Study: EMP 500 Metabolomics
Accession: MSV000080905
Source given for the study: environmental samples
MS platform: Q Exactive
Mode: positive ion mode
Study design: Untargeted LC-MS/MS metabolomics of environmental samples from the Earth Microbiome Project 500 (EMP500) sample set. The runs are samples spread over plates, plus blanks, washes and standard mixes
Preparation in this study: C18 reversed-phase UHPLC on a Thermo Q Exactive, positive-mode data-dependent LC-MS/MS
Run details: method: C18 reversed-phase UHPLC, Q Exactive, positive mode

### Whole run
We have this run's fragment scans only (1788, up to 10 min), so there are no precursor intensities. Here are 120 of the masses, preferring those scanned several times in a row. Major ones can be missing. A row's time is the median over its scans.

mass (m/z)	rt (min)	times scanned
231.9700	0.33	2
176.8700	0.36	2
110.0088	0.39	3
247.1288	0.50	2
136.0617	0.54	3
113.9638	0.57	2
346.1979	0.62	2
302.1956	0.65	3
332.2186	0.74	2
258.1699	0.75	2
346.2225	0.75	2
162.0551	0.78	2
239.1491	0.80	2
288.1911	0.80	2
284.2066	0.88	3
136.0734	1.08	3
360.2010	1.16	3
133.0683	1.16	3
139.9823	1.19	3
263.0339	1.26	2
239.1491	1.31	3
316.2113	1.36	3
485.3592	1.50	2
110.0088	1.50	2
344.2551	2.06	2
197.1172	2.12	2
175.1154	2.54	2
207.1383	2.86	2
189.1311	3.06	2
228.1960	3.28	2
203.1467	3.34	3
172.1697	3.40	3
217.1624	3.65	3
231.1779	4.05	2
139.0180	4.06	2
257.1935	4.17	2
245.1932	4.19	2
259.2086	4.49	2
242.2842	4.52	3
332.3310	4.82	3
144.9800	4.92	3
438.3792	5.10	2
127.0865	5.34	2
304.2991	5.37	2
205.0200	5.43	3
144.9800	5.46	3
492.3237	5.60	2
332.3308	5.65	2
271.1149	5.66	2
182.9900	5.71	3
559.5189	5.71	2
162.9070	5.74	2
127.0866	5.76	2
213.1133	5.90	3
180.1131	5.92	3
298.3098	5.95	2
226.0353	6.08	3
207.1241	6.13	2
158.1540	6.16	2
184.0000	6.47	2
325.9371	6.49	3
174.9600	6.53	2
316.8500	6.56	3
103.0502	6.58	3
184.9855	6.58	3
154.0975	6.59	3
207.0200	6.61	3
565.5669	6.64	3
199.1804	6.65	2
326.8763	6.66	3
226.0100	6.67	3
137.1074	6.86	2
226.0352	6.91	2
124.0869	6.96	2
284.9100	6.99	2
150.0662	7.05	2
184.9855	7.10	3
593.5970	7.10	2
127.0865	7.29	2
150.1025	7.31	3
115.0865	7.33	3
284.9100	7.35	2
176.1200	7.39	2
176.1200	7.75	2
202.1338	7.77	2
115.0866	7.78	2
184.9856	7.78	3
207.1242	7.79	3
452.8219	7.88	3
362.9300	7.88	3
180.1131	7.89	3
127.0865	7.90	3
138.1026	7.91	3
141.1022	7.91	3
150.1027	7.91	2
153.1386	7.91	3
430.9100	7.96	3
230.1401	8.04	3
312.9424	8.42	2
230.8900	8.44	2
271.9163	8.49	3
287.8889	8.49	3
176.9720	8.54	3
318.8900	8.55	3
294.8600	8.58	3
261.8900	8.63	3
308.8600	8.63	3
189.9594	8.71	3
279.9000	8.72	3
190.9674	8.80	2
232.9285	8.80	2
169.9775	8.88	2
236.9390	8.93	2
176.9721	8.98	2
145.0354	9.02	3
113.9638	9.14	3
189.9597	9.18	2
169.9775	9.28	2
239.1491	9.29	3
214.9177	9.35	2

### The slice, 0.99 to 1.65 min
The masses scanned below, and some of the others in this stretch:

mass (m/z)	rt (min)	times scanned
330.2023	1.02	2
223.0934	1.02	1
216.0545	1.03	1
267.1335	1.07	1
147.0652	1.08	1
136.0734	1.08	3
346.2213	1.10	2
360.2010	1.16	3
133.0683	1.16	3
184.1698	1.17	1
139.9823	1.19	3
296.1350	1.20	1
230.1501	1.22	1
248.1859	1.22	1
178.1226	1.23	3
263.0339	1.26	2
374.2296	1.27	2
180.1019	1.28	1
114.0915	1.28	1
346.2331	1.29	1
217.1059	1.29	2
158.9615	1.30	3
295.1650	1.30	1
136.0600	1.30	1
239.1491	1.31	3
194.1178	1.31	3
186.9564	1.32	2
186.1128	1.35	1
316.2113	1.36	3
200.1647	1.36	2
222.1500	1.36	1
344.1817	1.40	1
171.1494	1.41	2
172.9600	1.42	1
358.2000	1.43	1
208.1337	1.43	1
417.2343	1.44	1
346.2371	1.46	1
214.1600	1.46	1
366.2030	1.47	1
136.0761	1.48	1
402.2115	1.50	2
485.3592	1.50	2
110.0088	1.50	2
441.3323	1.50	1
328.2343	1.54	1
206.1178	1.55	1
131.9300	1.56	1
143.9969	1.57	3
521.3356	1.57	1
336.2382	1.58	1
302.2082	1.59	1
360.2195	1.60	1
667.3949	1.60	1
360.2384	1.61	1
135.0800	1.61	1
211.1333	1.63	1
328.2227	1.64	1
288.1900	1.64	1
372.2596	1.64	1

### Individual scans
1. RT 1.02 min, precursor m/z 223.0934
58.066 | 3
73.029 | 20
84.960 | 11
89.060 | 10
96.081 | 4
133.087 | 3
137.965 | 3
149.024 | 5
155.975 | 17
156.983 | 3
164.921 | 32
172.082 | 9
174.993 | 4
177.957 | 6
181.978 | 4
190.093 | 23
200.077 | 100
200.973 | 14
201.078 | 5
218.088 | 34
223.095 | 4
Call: Ion formula probably C10H16NaO4+. This ion alone may not settle the call. Much of the strong signal is not assigned to this ion.

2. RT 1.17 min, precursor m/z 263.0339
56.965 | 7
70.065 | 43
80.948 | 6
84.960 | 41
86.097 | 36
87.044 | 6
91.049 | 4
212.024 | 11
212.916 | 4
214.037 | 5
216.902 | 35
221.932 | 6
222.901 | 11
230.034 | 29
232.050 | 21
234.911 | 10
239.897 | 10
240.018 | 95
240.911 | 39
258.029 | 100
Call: Small ions: 87.044 C4H7O2+, 70.065 C4H8N+. Possible markers: 70.065 (proline immonium).

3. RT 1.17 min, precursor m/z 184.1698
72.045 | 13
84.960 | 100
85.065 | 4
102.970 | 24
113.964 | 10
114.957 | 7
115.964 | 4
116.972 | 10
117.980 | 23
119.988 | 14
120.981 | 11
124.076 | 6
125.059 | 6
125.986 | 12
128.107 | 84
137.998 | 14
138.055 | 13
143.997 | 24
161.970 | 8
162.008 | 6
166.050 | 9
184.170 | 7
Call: Ion formula probably C11H22NO+. Much of the strong signal is not assigned to this ion.

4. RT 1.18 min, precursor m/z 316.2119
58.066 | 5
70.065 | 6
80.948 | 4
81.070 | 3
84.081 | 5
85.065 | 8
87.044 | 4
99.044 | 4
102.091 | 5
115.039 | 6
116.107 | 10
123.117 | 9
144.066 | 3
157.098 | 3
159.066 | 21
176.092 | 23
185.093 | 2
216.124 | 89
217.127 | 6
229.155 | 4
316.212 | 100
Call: Tentatively COC(=O)CCC(=O)OCCN1C(C)(C)CC(O)CC1(C)C (C16H29NO5, [M+H]+).
Assigned peaks: 316.212: C16H30NO5+ (precursor); 216.124: C10H18NO4+; 176.092: C7H14NO4+; 159.066: C7H11O4+; 123.117: C9H15+; 116.107: C6H14NO+; 115.039: C5H7O3+; 102.091: C5H12NO+; 99.044: C5H7O2+; 87.044: C4H7O2+; 85.065: C5H9O+; 84.081: C5H10N+; 70.065: C4H8N+; 58.066: C3H8N+
Ranked candidates for C16H29NO5 [M+H]+: COC(=O)CCC(=O)OCCN1C(C)(C)CC(O)CC1(C)C 64%; C=C(CC(=O)OC)OOCCN1C(C)(C)CC(O)CC1(C)C 6%; COC(=O)CCC(=O)OCCN1C(C)(C)CCC(O)C1(C)C 3%; none of these 27%

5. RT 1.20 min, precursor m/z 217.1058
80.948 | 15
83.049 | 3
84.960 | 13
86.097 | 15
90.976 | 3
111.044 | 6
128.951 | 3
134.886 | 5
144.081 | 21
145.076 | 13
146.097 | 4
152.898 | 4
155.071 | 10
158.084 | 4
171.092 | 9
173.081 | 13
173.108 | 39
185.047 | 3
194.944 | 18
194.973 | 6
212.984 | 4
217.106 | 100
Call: Ion formula probably C9H14N4NaO+. This scan alone may not settle the call.

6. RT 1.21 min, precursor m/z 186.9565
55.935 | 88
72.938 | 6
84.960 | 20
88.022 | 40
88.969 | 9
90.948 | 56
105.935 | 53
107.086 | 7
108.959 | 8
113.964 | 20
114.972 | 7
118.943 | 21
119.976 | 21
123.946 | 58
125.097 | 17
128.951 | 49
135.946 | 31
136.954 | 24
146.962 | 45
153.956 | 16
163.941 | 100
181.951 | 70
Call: Likely inorganic or metal-containing ion.

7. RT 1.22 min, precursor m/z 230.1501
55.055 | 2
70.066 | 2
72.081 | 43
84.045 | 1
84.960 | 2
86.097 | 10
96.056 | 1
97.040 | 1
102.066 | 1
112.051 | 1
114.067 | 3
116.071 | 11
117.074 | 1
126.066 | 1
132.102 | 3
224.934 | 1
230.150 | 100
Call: Ion formula probably C10H20N3O3+.
Assigned peaks: 230.150: C10H20N3O3+ (precursor); 132.102: C6H14NO2+ (C4H6N2O lost); 116.071: C5H10NO2+; 114.067: C4H8N3O+; 86.097: C5H12N+; 72.081: C4H10N+; 70.066: C4H8N+; 55.055: C4H7+

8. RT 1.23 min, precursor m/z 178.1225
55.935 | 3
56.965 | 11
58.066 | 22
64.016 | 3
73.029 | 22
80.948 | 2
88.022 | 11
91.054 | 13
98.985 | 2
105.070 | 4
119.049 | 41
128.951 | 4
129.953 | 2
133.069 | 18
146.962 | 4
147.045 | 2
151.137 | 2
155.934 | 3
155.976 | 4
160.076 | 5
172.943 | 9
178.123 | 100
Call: Composition C11H16NO+; not identified further.

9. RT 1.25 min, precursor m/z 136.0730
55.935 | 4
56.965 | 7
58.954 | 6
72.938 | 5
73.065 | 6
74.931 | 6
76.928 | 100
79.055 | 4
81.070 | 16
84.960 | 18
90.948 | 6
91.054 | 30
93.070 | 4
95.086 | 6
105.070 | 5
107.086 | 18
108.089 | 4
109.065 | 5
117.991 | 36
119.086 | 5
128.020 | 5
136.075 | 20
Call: Composition C6H11NNaO+; not identified further. This ion alone may not settle the call.

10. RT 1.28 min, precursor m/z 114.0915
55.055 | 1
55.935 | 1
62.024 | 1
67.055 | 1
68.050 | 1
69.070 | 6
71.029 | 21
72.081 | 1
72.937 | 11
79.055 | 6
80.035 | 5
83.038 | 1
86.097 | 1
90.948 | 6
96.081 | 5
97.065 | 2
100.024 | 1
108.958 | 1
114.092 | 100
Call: Composition C6H12NO+; not identified further.

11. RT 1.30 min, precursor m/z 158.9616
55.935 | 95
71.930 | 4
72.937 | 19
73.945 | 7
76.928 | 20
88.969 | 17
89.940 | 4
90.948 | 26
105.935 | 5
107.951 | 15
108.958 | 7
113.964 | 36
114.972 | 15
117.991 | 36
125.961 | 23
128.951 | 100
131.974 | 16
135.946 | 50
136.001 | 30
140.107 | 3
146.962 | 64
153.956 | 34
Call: Likely salt cluster ion.

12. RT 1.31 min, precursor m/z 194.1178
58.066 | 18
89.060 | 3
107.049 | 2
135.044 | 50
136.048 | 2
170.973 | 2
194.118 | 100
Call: Ion C11H16NO2+, likely [M]+ of C11H16NO2; structure open.
Assigned peaks: 194.118: C11H16NO2+ (precursor); 135.044: C8H7O2+ (C3H9N lost); 107.049: C7H7O+ (C4H9NO lost); 58.066: C3H8N+
Ranked candidates for C11H16NO2 [M]+: (4-carboxyphenyl)methyl-trimethylazanium, C[N+](C)(C)Cc1ccc(C(=O)O)cc1 57%; (3-carboxyphenyl)methyl-trimethylazanium, C[N+](C)(C)Cc1cccc(C(=O)O)c1 6%; none of these 37%

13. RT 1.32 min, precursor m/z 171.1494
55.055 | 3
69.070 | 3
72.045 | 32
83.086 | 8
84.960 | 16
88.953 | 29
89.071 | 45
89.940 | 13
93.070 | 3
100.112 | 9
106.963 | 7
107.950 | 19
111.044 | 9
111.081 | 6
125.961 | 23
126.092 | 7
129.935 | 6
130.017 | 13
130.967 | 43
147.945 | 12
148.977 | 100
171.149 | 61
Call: Ion formula probably C9H19N2O+. Much of the strong signal is not assigned to this ion.

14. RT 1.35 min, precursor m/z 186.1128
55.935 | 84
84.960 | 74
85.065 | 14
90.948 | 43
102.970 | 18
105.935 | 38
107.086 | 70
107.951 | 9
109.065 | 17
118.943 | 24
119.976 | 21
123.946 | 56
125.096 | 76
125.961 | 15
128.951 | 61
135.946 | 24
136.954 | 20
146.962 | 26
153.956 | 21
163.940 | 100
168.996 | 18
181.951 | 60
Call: Ion formula probably C9H16NO3+. This scan alone may not settle the call. Much of the strong signal is not assigned to this ion.

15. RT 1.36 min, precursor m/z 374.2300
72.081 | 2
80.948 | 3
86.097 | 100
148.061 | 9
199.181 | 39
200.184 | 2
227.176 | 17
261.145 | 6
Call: [M+H]+ of C17H31N3O6; a weak lead is Ile-Ile-Glu, CCC(C)C(N)C(=O)NC(C(=O)NC(CCC(=O)O)C(=O)O)C(C)CC or something close to it.
Assigned peaks: 261.145: C11H21N2O5+; 227.176: C12H23N2O2+; 199.181: C11H23N2O+; 148.061: C5H10NO4+; 86.097: C5H12N+
Ranked candidates for C17H31N3O6 [M+H]+: Ile-Ile-Glu, CCC(C)C(N)C(=O)NC(C(=O)NC(CCC(=O)O)C(=O)O)C(C)CC 16%; Leu-Leu-Glu, CC(C)CC(N)C(=O)NC(CC(C)C)C(=O)NC(CCC(=O)O)C(=O)O 10%; Ile-Leu-Glu, CCC(C)C(N)C(=O)NC(CC(C)C)C(=O)NC(CCC(=O)O)C(=O)O 7%; Leu-Ile-Glu, CCC(C)C(NC(=O)C(N)CC(C)C)C(=O)NC(CCC(=O)O)C(=O)O 5%; none of these 62%

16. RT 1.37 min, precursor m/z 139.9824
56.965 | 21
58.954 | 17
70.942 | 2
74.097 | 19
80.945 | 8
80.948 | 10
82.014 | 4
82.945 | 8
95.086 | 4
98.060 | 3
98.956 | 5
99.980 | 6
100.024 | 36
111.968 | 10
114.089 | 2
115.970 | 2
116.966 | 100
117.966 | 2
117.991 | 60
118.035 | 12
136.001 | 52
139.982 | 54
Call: Likely inorganic or metal-containing ion. This scan alone may not settle the call.

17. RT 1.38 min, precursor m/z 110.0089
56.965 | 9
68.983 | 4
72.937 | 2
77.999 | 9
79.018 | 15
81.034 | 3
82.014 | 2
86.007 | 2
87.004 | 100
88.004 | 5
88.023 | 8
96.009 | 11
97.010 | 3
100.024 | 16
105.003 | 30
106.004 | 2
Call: Probably not a sample metabolite as such: magnesium adduct ion, MgC3H4NO2+.

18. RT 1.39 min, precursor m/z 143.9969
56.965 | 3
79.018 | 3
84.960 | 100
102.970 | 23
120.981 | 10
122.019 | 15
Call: Likely inorganic or metal-containing ion.

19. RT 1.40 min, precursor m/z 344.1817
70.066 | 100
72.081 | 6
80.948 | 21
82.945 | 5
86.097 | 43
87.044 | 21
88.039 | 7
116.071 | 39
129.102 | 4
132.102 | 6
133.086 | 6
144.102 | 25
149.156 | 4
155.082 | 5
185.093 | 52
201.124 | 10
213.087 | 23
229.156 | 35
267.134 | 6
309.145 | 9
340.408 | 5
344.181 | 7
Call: [M+H]+ of C15H25N3O6; a weak lead is Asp-Pro-Ile, CCC(C)C(NC(=O)C1CCCN1C(=O)C(N)CC(=O)O)C(=O)O or something close to it.
Assigned peaks: 344.181: C15H26N3O6+ (precursor); 309.145: C15H21N2O5+ (H2O + NH3 lost); 267.134: C13H19N2O4+ (C2H7NO2 lost); 229.156: C11H21N2O3+; 213.087: C9H13N2O4+; 201.124: C9H17N2O3+; 185.093: C8H13N2O3+; 155.082: C7H11N2O2+; 144.102: C7H14NO2+; 133.086: C6H13O3+; 132.102: C6H14NO2+; 129.102: C6H13N2O+; 116.071: C5H10NO2+; 88.039: C3H6NO2+; 87.044: C4H7O2+; 86.097: C5H12N+; 72.081: C4H10N+; 70.066: C4H8N+
Ranked candidates for C15H25N3O6 [M+H]+: Asp-Pro-Ile, CCC(C)C(NC(=O)C1CCCN1C(=O)C(N)CC(=O)O)C(=O)O 24%; Asp-Pro-Leu, CC(C)CC(NC(=O)C1CCCN1C(=O)C(N)CC(=O)O)C(=O)O 16%; none of these 60%

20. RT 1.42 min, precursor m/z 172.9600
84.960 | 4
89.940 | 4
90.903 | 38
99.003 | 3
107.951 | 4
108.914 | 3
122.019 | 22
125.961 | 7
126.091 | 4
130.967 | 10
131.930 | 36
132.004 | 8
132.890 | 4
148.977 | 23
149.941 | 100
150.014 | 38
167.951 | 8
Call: Likely inorganic or metal-containing ion.

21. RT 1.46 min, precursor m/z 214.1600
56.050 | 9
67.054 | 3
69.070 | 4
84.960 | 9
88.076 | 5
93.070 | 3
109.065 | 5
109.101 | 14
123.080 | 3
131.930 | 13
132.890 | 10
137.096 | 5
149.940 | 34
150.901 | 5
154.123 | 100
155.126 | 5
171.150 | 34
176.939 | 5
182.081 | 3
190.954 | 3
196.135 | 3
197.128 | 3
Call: Small ions: 109.101 C8H13+, 56.050 C3H6N+.

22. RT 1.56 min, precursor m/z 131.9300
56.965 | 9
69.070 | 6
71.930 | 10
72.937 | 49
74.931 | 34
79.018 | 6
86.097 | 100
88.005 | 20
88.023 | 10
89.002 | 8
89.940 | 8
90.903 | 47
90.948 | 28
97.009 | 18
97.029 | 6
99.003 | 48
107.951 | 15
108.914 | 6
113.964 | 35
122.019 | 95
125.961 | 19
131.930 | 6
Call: Probably not a sample metabolite as such: iron adduct ion, FeC2H3NCl+.

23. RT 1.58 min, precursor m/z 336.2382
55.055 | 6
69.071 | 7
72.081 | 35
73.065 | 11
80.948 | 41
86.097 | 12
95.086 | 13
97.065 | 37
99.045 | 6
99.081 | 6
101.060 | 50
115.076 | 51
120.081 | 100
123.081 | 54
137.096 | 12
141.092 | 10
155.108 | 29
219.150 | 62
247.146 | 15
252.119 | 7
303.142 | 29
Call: Composition C16H34NO6+; not identified further. This scan alone may not settle the call.
Assigned peaks: 155.108: C9H15O2+; 141.092: C8H13O2+; 137.096: C9H13O+; 123.081: C8H11O+; 115.076: C6H11O2+; 101.060: C5H9O2+; 99.081: C6H11O+; 99.045: C5H7O2+; 97.065: C6H9O+; 95.086: C7H11+; 73.065: C4H9O+; 69.071: C5H9+

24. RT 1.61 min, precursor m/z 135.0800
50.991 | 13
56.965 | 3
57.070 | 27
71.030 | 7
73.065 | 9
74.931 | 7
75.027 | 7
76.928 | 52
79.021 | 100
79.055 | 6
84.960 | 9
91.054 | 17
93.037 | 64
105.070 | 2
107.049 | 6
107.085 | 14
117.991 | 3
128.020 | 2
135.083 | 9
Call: Composition C9H11O+; not identified further. This scan alone may not settle the call. Much of the strong signal is not assigned to this ion.

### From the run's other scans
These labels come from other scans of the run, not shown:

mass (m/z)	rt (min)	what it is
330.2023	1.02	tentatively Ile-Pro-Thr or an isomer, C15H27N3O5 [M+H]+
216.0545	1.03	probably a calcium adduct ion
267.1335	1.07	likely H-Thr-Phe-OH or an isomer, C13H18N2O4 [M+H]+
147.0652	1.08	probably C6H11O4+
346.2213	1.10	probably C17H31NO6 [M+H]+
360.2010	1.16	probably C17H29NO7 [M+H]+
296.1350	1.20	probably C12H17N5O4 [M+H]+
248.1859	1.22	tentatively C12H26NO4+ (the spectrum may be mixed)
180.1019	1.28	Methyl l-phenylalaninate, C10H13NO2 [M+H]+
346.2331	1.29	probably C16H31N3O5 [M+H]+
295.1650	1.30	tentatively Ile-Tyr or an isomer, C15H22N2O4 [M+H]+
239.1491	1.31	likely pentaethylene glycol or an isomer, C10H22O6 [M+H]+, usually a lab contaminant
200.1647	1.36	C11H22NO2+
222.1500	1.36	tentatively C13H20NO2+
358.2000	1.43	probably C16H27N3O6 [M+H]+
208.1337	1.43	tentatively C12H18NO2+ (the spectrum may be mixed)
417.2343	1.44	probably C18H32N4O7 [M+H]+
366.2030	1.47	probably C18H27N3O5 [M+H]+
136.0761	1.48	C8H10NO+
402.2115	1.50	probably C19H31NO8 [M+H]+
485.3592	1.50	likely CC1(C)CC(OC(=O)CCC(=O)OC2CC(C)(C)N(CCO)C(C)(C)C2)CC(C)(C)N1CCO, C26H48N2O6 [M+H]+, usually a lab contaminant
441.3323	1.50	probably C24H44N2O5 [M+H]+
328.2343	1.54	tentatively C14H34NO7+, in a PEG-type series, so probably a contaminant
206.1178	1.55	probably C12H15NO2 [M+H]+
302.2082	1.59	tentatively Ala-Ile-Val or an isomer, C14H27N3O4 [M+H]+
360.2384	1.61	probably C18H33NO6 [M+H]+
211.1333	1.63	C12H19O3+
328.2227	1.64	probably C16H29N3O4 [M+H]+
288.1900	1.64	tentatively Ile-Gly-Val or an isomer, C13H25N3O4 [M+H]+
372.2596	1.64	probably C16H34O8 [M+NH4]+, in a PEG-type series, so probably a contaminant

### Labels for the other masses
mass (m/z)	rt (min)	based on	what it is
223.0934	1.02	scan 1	tentatively C10H16NaO4+ (the spectrum may be mixed)
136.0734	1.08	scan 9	probably C6H11NNaO+
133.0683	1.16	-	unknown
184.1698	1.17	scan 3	tentatively C11H22NO+ (the spectrum may be mixed)
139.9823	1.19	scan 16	probably an inorganic or metal-containing ion
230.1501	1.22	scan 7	tentatively C10H20N3O3+
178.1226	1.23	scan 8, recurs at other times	probably C11H16NO+ (perhaps background, or a peak's tail)
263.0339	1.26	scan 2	unknown
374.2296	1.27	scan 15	tentatively Ile-Ile-Glu or an isomer, C17H31N3O6 [M+H]+
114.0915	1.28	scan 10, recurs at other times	probably C6H12NO+ (perhaps background, or a peak's tail)
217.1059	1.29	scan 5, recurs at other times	tentatively C9H14N4NaO+ (perhaps background, or a peak's tail)
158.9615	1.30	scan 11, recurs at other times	probably a salt cluster ion (perhaps background, or a peak's tail)
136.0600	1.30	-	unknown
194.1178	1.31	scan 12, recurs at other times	probably C11H16NO2 [M]+ (perhaps background, or a peak's tail)
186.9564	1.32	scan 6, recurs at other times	probably an inorganic or metal-containing ion (perhaps background, or a peak's tail)
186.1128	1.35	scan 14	tentatively C9H16NO3+ (the spectrum may be mixed)
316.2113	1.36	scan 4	tentatively COC(=O)CCC(=O)OCCN1C(C)(C)CC(O)CC1(C)C, C16H29NO5 [M+H]+, usually a lab contaminant
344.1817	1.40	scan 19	tentatively Asp-Pro-Ile or an isomer, C15H25N3O6 [M+H]+
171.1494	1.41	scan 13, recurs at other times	tentatively C9H19N2O+ (the spectrum may be mixed) (perhaps background, or a peak's tail)
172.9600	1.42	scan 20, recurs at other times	probably an inorganic or metal-containing ion (perhaps background, or a peak's tail)
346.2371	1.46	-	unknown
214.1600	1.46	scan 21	unknown
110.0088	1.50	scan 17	probably a magnesium adduct ion
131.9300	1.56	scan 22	probably an iron adduct ion
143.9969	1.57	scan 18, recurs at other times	probably an inorganic or metal-containing ion (perhaps background, or a peak's tail)
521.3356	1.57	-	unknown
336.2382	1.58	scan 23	probably C16H34NO6+
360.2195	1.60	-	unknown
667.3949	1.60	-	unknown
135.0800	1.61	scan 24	probably C9H11O+ (the spectrum may be mixed)